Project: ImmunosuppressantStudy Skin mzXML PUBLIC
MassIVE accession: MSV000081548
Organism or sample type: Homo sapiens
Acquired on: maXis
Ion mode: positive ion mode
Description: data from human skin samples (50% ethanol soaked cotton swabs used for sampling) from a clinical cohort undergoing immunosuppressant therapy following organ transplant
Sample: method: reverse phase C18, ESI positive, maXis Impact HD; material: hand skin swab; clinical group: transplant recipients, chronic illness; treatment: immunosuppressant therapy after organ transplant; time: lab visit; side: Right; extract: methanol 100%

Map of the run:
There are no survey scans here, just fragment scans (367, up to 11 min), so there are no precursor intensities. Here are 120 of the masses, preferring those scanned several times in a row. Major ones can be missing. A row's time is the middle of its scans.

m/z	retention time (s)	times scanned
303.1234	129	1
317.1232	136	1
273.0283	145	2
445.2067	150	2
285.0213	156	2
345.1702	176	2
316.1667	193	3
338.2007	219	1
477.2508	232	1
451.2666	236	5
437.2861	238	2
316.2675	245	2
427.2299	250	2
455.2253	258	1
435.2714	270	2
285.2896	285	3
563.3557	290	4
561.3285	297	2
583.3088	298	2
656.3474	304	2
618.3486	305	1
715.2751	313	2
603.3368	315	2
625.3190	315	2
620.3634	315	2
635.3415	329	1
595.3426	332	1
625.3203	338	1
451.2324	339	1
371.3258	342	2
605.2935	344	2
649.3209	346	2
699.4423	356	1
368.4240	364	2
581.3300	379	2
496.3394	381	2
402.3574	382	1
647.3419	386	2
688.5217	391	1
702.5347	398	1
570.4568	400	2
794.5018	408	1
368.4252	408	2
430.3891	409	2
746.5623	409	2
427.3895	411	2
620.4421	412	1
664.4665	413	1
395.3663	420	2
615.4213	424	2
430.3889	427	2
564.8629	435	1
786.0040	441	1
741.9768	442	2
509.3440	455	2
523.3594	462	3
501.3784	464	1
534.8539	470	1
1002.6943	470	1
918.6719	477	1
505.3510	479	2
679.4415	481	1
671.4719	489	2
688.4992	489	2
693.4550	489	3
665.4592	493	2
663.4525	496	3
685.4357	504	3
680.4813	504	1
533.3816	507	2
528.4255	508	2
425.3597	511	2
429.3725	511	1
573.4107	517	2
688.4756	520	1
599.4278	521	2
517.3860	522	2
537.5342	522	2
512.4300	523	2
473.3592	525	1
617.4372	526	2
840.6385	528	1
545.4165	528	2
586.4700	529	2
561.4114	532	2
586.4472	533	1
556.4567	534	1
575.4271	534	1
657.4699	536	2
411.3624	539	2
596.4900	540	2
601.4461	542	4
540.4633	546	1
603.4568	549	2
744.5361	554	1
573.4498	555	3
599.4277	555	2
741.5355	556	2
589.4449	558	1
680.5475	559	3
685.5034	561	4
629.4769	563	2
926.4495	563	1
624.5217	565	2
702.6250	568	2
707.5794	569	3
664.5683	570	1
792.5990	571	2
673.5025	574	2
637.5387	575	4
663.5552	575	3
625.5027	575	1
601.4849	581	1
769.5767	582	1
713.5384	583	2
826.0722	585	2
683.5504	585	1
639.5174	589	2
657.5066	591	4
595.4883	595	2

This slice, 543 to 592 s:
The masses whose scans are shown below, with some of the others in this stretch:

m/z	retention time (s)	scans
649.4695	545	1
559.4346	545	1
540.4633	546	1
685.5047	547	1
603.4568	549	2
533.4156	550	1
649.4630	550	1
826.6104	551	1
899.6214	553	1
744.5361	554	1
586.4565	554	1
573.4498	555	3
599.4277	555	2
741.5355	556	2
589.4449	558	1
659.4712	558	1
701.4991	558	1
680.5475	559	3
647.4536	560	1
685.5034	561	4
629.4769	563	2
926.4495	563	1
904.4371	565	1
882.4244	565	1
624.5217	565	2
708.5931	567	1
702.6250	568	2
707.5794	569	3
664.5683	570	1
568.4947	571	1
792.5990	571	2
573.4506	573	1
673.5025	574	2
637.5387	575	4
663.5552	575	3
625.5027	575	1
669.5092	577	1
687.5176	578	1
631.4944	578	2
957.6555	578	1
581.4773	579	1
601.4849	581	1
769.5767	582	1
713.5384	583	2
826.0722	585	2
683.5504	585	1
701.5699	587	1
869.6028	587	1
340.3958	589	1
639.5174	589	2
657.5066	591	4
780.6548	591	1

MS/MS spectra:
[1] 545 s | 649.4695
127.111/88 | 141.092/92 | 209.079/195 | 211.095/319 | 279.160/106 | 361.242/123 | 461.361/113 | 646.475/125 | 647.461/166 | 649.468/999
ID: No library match. Formula: undetermined.

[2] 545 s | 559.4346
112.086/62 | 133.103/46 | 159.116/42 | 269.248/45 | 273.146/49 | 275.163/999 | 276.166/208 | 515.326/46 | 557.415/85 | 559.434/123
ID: Ion formula C35H59O5+; adduct and structure open. Confidence 0.94.
Annotated peaks:
559.434 = precursor
275.163 = C17H23O3+
269.248 = C17H33O2+
159.116 = C12H15+

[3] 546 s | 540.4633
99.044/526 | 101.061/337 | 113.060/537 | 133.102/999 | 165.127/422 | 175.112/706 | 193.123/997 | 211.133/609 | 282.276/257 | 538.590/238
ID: Ion formula probably C32H62NO5+. Confidence 0.58.
Annotated peaks:
211.133 = C12H19O3+
193.123 = C12H17O2+
175.112 = C12H15O+
165.127 = C11H17O+
133.102 = C10H13+
113.060 = C6H9O2+
99.044 = C5H7O2+

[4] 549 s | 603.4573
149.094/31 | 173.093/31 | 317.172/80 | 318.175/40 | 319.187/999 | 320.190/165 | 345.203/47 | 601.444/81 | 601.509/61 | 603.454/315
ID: Ion formula probably C35H64NaO6+. Confidence 0.56.
Possible structures for C35H64O6 [M+Na]+ (probability):
Longifolicin, CCCCCCCCCCCCCCC(O)C1CCC(C(O)CCC(O)CCCCCCCC2=CC(C)OC2=O)O1 4%
Murisolin, CCCCCCCCCCCCC(O)C1CCC(C(O)CCCCCCCCCCC(O)CC2=CC(C)OC2=O)O1 4%
Corossoline, CCCCCCCCCCCCC(O)C1CCC(C(O)CCCCC(O)CCCCCCCC2=CC(C)OC2=O)O1 3%
not listed 89%
Annotated peaks:
603.454 = precursor
345.203 = C19H30NaO4+
319.187 = C17H28NaO4+
317.172 = C17H26NaO4+

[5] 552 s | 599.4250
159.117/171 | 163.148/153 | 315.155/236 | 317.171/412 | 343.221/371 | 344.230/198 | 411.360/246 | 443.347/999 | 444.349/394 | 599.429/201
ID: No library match. Formula: undetermined. Low-mass fragments fit 163.148 C12H19+, 159.117 C12H15+.

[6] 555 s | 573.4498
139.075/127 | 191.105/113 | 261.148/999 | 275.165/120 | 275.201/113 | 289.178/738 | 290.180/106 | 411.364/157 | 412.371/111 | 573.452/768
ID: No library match. Formula: undetermined.

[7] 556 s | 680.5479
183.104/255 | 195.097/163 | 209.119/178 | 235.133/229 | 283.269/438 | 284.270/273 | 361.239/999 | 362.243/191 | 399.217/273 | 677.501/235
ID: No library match. Formula: undetermined.

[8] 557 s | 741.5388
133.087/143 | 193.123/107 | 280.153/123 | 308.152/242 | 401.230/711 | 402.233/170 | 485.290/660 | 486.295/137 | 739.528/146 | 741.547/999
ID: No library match. Formula: undetermined. Low-mass fragments fit 133.087 C6H13O3+.

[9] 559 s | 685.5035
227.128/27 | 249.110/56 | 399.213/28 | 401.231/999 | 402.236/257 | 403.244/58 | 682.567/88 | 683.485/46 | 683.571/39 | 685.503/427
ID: Ion formula probably C40H70NaO7+. Confidence 0.64.
Annotated peaks:
685.503 = precursor
403.244 = C22H36NaO5+
401.231 = C22H34NaO5+
249.110 = C12H18NaO4+

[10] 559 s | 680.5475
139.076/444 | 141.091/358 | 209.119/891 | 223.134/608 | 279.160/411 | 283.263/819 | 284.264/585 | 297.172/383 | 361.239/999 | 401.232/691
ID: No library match. Formula: undetermined.

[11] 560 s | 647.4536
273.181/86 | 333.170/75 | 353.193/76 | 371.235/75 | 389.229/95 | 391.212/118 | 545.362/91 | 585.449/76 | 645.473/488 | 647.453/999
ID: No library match. Formula: undetermined.

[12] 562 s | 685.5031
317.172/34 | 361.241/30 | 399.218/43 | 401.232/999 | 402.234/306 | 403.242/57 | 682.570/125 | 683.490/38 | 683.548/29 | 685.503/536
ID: Ion formula probably C40H70NaO7+. Confidence 0.64.
Annotated peaks:
685.503 = precursor
401.232 = C22H34NaO5+

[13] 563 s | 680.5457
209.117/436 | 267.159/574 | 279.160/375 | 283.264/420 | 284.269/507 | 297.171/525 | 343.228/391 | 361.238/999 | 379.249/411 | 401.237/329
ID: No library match. Formula: undetermined.

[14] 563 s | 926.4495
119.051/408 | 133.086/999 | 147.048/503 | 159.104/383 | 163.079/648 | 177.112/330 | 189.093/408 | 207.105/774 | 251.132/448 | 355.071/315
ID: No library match. Formula: undetermined. Low-mass fragments fit 133.086 C6H13O3+.

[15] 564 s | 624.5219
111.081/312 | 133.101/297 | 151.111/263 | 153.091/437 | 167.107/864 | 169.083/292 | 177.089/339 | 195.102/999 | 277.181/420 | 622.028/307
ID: Ion formula probably C37H70NO6+. Confidence 0.67.
Annotated peaks:
277.181 = C17H25O3+
195.102 = C11H15O3+
167.107 = C10H15O2+
153.091 = C9H13O2+
151.111 = C10H15O+
133.101 = C10H13+
111.081 = C7H11O+

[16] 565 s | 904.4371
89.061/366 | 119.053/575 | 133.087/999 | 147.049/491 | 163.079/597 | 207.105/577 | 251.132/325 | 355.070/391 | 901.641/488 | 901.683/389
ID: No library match. Formula: undetermined.

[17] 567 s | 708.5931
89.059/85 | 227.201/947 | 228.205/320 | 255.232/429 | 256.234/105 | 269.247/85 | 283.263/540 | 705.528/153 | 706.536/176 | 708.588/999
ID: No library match. Formula: undetermined. Low-mass fragments fit 89.059 C4H9O2+.

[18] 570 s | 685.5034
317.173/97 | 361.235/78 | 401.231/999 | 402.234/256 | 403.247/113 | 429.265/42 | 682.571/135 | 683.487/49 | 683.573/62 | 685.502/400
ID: Ion formula probably C40H70NaO7+. Confidence 0.64.
Annotated peaks:
685.502 = precursor
401.231 = C22H34NaO5+

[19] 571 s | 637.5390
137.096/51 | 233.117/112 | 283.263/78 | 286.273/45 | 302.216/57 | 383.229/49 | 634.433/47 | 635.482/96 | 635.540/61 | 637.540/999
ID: Ion formula probably C39H73O6+.

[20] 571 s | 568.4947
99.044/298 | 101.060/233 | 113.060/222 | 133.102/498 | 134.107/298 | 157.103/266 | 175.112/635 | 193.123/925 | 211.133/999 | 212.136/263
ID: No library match. Formula: undetermined. Low-mass fragments fit 133.102 C10H13+, 113.060 C6H9O2+, 101.060 C5H9O2+.

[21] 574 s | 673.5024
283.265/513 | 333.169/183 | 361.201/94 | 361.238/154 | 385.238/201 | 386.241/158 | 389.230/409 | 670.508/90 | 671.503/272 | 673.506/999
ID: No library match. Formula: undetermined.

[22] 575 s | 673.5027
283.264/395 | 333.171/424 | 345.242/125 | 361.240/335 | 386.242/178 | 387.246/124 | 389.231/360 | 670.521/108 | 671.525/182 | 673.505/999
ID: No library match. Formula: undetermined.

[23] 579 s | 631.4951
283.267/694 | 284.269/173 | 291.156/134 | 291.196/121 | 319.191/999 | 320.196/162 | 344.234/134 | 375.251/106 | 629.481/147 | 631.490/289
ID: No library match. Formula: undetermined.

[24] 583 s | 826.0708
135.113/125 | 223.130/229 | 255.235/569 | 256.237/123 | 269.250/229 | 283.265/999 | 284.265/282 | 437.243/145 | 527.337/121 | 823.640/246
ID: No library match. Formula: undetermined.

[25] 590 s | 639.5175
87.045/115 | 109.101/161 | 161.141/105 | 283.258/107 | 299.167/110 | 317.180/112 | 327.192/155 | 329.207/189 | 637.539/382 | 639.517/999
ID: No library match. Formula: undetermined. Low-mass fragments fit 109.101 C8H13+, 87.045 C4H7O2+.

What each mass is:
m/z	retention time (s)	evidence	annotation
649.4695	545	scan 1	unlabelled
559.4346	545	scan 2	C35H59O5+
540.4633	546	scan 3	tentatively C32H62NO5+
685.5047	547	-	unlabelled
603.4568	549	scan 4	tentatively C35H64NaO6+
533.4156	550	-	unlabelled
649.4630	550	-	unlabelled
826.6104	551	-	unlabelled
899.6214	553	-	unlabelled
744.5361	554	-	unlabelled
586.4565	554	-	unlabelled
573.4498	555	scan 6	unlabelled
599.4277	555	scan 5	unlabelled
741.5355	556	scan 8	unlabelled
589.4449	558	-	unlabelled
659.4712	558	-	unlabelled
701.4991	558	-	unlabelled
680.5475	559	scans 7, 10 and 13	unlabelled
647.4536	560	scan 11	unlabelled
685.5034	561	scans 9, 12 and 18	tentatively C40H70NaO7+
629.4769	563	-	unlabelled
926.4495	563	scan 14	unlabelled
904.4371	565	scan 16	unlabelled
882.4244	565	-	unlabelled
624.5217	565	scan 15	tentatively C37H70NO6+
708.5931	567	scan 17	unlabelled
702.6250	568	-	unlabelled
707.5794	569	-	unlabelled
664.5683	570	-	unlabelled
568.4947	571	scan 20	unlabelled
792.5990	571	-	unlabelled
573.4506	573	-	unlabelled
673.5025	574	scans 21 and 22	unlabelled
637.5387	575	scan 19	tentatively C39H73O6+
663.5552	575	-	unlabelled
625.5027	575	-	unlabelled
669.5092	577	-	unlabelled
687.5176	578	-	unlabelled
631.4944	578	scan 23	unlabelled
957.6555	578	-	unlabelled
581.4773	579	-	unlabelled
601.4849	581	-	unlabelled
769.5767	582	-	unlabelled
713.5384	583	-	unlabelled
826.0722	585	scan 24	unlabelled
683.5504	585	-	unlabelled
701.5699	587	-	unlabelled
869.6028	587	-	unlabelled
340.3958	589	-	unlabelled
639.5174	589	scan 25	unlabelled
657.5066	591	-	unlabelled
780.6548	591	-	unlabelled